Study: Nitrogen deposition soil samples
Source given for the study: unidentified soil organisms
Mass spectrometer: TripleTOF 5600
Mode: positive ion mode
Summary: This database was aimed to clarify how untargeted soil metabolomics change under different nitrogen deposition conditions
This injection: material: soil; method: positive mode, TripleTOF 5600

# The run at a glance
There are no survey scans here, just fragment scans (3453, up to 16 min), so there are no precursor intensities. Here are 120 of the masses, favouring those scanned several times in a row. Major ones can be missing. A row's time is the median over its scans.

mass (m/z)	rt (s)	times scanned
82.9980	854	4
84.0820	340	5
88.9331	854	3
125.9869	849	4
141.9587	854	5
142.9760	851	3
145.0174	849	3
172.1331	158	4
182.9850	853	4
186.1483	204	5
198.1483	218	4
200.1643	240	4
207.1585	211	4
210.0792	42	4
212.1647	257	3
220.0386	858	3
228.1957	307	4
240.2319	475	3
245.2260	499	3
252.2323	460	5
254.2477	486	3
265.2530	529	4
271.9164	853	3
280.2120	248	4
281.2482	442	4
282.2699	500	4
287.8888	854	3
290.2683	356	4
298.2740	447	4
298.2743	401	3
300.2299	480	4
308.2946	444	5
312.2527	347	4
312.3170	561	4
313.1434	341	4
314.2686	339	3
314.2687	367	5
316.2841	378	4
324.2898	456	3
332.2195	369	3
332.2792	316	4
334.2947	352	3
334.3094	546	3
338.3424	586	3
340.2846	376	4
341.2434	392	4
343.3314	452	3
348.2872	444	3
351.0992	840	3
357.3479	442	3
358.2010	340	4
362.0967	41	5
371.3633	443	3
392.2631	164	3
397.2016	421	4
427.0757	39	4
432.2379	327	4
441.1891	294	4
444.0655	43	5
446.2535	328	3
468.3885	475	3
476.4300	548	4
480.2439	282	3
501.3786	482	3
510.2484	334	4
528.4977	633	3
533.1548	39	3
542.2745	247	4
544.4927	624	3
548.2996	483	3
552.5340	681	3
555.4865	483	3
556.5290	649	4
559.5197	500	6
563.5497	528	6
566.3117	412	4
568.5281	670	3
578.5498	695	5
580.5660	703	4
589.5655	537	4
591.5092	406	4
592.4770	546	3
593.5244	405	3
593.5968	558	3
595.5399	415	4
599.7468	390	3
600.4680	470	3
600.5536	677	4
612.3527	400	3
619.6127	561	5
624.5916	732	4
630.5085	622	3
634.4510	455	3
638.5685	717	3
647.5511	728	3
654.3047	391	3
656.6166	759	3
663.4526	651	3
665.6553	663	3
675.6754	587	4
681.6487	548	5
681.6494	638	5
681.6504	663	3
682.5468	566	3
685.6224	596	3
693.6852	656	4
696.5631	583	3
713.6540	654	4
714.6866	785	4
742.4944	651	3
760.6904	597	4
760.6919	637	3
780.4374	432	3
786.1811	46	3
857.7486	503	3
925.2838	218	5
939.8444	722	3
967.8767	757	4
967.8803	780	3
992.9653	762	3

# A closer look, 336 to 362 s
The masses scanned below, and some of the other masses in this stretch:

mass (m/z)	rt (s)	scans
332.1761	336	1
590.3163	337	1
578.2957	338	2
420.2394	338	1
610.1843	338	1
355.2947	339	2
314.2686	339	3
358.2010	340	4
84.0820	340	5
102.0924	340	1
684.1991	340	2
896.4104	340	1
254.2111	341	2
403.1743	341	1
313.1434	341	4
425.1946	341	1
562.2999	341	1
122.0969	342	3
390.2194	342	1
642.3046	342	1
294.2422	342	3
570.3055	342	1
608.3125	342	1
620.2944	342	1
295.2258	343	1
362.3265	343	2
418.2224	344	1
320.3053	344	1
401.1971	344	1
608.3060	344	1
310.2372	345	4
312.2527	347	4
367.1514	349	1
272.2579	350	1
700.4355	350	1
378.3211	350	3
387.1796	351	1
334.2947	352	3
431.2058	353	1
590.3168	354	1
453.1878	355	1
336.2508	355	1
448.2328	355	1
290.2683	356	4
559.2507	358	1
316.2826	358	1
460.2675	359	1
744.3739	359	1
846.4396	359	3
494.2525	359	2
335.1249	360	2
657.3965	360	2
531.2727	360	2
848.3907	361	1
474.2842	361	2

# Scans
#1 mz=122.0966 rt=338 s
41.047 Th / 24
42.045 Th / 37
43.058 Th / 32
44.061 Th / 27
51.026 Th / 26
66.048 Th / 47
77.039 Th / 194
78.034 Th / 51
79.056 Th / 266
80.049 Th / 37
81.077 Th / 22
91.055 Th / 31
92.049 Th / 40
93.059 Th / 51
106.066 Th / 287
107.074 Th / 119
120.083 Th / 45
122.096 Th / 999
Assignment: The ion is C8H12N+. A better scan would help confirm this.

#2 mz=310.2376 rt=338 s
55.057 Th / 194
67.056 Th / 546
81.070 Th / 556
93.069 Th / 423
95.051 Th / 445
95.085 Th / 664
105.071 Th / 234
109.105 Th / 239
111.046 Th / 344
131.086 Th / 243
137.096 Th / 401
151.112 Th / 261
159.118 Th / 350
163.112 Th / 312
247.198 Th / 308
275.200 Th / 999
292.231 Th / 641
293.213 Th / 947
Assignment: The ion is C18H32NO3+. Confidence 1.00.
Peak assignments: m/z 293.213 C18H29O3+ (loss of NH3); m/z 275.200 C18H27O2+ (loss of H2O + NH3); m/z 163.112 C11H15O+ (loss of C7H17NO2); m/z 159.118 C12H15+; m/z 151.112 C10H15O+ (loss of C8H17NO2); m/z 137.096 C9H13O+ (loss of C9H19NO2); m/z 131.086 C10H11+; m/z 95.085 C7H11+; m/z 93.069 C7H9+; m/z 81.070 C6H9+

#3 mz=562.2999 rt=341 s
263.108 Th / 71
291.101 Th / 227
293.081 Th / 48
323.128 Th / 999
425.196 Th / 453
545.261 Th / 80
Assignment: Best ion formula, uncertain: C30H44NO9+. Much of the strong signal is not assigned to this ion.

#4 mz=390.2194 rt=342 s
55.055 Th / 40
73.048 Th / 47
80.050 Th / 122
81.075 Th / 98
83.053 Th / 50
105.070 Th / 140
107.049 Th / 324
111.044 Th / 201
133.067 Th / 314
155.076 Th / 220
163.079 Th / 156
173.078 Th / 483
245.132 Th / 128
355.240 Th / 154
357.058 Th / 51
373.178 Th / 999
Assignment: Fragments with one fitting formula: 105.070 C8H9+, 80.050 C5H6N+. No confident formula. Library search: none.

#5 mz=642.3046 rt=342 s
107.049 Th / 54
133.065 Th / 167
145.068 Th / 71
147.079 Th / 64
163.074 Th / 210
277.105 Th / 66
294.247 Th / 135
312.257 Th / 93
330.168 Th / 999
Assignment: Ion C38H44NO8+, likely [2M+NH4]+ of C19H20O4; structure open. Another ion of the same compound would help confirm this. Confidence 0.71.
Peak assignments: m/z 330.168 C19H24NO4+; m/z 163.074 C10H11O2+; m/z 133.065 C9H9O+; m/z 107.049 C7H7O+

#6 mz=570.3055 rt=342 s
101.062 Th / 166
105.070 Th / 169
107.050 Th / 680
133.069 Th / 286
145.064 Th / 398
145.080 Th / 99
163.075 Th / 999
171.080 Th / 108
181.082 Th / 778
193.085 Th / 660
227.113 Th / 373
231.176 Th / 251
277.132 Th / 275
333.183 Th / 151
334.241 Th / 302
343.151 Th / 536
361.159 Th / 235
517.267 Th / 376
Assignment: Fragments with one fitting formula: 107.050 C7H7O+, 105.070 C8H9+. No confident formula. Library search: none.

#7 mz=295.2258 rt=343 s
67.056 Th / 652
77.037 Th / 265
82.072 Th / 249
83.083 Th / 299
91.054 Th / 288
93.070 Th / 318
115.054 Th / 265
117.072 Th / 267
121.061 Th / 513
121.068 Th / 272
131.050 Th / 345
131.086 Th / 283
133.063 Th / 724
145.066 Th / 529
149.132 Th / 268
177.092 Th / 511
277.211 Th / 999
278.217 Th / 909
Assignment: Best ion formula, uncertain: C18H31O3+. A better scan would help confirm this. Much of the strong signal is not assigned to this ion.

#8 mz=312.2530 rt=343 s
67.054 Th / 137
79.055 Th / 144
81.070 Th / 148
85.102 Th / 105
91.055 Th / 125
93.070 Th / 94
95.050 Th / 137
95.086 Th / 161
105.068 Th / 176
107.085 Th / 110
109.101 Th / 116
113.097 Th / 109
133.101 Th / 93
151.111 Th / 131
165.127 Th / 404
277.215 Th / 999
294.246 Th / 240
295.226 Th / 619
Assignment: The ion is C18H34NO3+. Confidence 1.00.
Peak assignments: m/z 295.226 C18H31O3+ (loss of NH3); m/z 277.215 C18H29O2+ (loss of H2O + NH3); m/z 165.127 C11H17O+ (loss of C7H17NO2); m/z 151.111 C10H15O+ (loss of C8H19NO2); m/z 133.101 C10H13+; m/z 109.101 C8H13+; m/z 107.085 C8H11+; m/z 95.086 C7H11+; m/z 93.070 C7H9+; m/z 91.055 C7H7+; m/z 85.102 C6H13+; m/z 81.070 C6H9+; m/z 79.055 C6H7+; m/z 67.054 C5H7+

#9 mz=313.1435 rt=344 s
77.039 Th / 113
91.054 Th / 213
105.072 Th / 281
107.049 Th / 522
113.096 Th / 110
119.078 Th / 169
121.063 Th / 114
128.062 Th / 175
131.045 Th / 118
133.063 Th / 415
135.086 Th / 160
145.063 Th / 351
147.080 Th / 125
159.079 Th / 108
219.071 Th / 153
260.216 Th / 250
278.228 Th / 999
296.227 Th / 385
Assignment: Elutes with scan 5, and together they fit one molecule, C19H20O4, as [2M+NH4]+ there and [M+H]+ here. So this ion is probably C19H21O4+.

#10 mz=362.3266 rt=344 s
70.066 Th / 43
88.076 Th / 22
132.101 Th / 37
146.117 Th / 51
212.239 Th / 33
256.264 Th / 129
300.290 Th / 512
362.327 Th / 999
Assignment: [M+H]+ of C20H43NO4; a weak lead is CCCCCCCCCCCCN(CCOCCO)CCOCCO or something close to it. Confidence 0.55. Likely class: Organonitrogen compounds.
Peak assignments: m/z 362.327 precursor; m/z 300.290 C18H38NO2+ (loss of C2H6O2); m/z 256.264 C16H34NO+ (loss of C4H10O3); m/z 146.117 C7H16NO2+; m/z 132.101 C6H14NO2+; m/z 88.076 C4H10NO+; m/z 70.066 C4H8N+

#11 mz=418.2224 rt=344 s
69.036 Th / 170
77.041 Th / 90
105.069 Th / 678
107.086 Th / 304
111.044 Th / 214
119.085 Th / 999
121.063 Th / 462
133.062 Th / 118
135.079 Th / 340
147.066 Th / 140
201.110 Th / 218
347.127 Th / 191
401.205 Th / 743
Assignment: The ion is C23H32NO6+. A better scan would help confirm this.

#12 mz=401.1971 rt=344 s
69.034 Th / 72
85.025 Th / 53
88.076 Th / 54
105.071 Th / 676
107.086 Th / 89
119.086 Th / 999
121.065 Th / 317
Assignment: [M+H]+ of C23H28O6; a weak lead is CCc1ccc(C2OC3COC(c4ccc(C)cc4)OC3C(C(O)CO)O2)cc1 or something close to it. Confidence 0.51.
Possible structures for C23H28O6 [M+H]+ (probability): CCc1ccc(C2OC3COC(c4ccc(C)cc4)OC3C(C(O)CO)O2)cc1, p=0.18; CCc1ccc(C2OCC3OC(c4ccc(C)cc4)OC(C(O)CO)C3O2)cc1, p=0.13; Cc1ccc(C2OCC3OC(c4ccc(C)c(C)c4)OC(C(O)CO)C3O2)cc1, p=0.10; Cc1ccc(C2OC3COC(c4ccc(C)c(C)c4)OC3C(C(O)CO)O2)cc1, p=0.06; other, p=0.53
Peak assignments: m/z 121.065 C8H9O+; m/z 119.086 C9H11+; m/z 107.086 C8H11+; m/z 69.034 C4H5O+

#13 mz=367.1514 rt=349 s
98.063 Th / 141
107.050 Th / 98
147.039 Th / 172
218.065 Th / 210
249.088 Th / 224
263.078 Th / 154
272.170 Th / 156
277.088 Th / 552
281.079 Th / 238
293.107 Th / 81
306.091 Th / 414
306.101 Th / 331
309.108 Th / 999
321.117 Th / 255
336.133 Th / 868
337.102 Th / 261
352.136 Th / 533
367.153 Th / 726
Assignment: Best ion formula, uncertain: C20H24NaO5+.

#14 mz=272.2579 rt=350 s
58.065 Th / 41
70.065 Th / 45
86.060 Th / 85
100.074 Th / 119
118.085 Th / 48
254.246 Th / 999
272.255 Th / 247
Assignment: The ion is C16H34NO2+. Possibly formed in the source.

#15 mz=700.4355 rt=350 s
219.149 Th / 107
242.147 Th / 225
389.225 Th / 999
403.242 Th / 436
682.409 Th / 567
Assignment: No confident formula. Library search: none.

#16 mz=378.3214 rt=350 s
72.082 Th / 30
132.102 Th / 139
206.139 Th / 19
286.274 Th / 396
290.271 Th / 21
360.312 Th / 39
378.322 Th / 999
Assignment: The ion is C20H44NO5+. Confidence 0.97.
Possible structures for C20H44NO5 [M]+ (probability): CCCCCCCCCCCC[N+](CCO)(CC(O)CO)CC(O)CO (in silico), p=0.20; other, p=0.80
Peak assignments: m/z 378.322 precursor; m/z 360.312 C20H42NO4+ (loss of H2O); m/z 286.274 C17H36NO2+ (loss of C3H8O3); m/z 206.139 C9H20NO4+ (loss of C11H24O); m/z 132.102 C6H14NO2+

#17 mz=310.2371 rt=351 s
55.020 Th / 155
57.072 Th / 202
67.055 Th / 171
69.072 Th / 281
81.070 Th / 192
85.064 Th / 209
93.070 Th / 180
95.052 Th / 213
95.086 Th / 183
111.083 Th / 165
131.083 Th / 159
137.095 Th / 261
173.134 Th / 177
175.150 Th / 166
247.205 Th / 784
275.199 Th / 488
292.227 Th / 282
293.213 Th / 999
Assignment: The ion is C18H32NO3+. Confidence 0.98.
Peak assignments: m/z 292.227 C18H30NO2+ (loss of H2O); m/z 275.199 C18H27O2+ (loss of H2O + NH3); m/z 247.205 C17H27O+ (loss of CH5NO2); m/z 137.095 C9H13O+ (loss of C9H19NO2); m/z 95.086 C7H11+; m/z 93.070 C7H9+; m/z 85.064 C5H9O+; m/z 81.070 C6H9+; m/z 67.055 C5H7+

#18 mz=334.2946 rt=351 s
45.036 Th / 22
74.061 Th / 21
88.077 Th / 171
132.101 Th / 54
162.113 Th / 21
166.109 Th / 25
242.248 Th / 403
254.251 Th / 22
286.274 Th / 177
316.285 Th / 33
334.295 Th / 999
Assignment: The ion is C18H40NO4+. Confidence 0.99. Likely class: Organonitrogen compounds.
Peak assignments: m/z 334.295 precursor; m/z 316.285 C18H38NO3+ (loss of H2O); m/z 286.274 C17H36NO2+ (loss of CH4O2); m/z 242.248 C15H32NO+ (loss of C3H8O3); m/z 132.101 C6H14NO2+; m/z 88.077 C4H10NO+

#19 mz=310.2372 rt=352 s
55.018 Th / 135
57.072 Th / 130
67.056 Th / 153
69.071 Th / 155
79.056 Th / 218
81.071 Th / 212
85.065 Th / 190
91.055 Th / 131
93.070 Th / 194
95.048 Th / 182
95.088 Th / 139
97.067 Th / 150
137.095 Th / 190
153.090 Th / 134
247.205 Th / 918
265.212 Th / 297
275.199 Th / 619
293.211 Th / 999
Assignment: The ion is C18H32NO3+. Confidence 0.99.
Peak assignments: m/z 293.211 C18H29O3+ (loss of NH3); m/z 275.199 C18H27O2+ (loss of H2O + NH3); m/z 247.205 C17H27O+ (loss of CH5NO2); m/z 137.095 C9H13O+ (loss of C9H19NO2); m/z 95.048 C6H7O+; m/z 93.070 C7H9+; m/z 91.055 C7H7+; m/z 85.065 C5H9O+; m/z 69.071 C5H9+; m/z 55.018 C3H3O+

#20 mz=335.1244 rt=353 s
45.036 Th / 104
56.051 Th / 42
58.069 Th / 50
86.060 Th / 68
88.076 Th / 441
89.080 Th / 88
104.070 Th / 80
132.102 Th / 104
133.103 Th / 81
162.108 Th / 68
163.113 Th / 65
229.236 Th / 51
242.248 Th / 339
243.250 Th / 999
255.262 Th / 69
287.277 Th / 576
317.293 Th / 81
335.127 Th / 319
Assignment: The ion is C19H20NaO4+. Another ion of the same compound would help confirm this.

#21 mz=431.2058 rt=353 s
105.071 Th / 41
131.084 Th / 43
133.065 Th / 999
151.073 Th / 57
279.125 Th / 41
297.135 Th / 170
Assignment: Best ion formula, uncertain: C24H31O7+. Another ion of the same compound would help confirm this. Confidence 0.56.
Peak assignments: m/z 133.065 C9H9O+; m/z 105.071 C8H9+

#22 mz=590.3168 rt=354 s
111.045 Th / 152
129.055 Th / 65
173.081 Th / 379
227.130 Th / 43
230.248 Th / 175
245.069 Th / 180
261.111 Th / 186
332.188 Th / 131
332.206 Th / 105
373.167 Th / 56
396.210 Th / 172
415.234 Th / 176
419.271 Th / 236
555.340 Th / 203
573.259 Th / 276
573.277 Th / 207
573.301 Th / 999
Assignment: Fragments with one fitting formula: 129.055 C6H9O3+, 111.045 C6H7O2+. No confident formula. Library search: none.

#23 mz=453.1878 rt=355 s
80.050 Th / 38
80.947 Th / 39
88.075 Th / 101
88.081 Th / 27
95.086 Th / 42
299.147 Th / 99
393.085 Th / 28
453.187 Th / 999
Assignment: The ion is C24H30NaO7+. Another ion of the same compound would help confirm this.

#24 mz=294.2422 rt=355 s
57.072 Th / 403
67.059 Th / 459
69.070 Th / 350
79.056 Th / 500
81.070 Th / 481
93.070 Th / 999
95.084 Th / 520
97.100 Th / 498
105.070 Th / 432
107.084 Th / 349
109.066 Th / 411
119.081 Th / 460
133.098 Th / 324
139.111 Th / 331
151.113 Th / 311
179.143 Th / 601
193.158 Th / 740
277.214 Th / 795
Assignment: The ion is C18H32NO2+.

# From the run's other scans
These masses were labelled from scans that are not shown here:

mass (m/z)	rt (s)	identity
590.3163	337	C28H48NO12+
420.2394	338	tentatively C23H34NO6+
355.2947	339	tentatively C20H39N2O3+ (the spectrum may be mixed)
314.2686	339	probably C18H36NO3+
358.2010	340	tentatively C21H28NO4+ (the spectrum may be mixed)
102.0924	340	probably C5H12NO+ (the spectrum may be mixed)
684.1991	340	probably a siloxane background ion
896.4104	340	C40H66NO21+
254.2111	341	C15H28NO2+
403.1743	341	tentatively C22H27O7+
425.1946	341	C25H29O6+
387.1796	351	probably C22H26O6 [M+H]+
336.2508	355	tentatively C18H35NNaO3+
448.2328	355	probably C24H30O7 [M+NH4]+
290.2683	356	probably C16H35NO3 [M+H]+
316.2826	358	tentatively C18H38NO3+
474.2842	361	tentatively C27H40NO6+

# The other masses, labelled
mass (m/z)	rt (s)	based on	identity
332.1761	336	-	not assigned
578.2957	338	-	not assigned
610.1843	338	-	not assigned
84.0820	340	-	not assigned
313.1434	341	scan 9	probably C19H20O4 [M+H]+ (the spectrum may be mixed)
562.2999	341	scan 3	tentatively C30H44NO9+ (the spectrum may be mixed)
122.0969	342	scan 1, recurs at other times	probably C8H12N+ (perhaps background, or a peak's tail)
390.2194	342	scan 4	not assigned
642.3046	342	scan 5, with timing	probably [2M+NH4]+ of the molecule that gives 313.1434 (C19H20O4)
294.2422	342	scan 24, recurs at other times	probably C18H32NO2+ (perhaps background, or a peak's tail)
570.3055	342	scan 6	not assigned
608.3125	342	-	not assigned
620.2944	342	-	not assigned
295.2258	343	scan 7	tentatively C18H31O3+ (the spectrum may be mixed)
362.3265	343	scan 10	tentatively CCCCCCCCCCCCN(CCOCCO)CCOCCO or an isomer, C20H43NO4 [M+H]+, usually a lab contaminant
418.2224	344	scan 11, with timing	probably [M+NH4]+ of the molecule that gives 401.1971 (C23H28O6)
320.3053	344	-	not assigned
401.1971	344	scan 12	tentatively CCc1ccc(C2OC3COC(c4ccc(C)cc4)OC3C(C(O)CO)O2)cc1 or an isomer, C23H28O6 [M+H]+
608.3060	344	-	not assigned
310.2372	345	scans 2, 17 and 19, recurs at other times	C18H32NO3+ (perhaps background, or a peak's tail)
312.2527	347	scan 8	C18H34NO3+
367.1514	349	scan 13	tentatively C20H24NaO5+
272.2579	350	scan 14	probably C16H34NO2+
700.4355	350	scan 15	not assigned
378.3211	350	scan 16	C20H44NO5+
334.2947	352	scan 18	C18H40NO4+
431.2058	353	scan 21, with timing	probably [M+H]+ of the molecule that gives 448.2328 (C24H30O7)
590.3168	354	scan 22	not assigned
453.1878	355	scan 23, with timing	probably [M+Na]+ of the molecule that gives 448.2328 (C24H30O7)
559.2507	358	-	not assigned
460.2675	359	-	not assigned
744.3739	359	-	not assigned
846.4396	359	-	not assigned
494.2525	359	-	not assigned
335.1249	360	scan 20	probably C19H20NaO4+
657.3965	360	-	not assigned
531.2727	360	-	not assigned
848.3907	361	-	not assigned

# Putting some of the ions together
- At 341 s, 2 masses probably come from one molecule, C19H20O4: 313.1434 [M+H]+ and 642.3046 [2M+NH4]+.
- At 344 s, 2 masses probably come from one molecule, tentatively CCc1ccc(C2OC3COC(c4ccc(C)cc4)OC3C(C(O)CO)O2)cc1 or an isomer (C23H28O6): 401.1971 [M+H]+ and 418.2224 [M+NH4]+.
- At 355 s, 3 masses probably come from one molecule, C24H30O7: 448.2328 [M+NH4]+, 431.2058 [M+H]+ and 453.1878 [M+Na]+.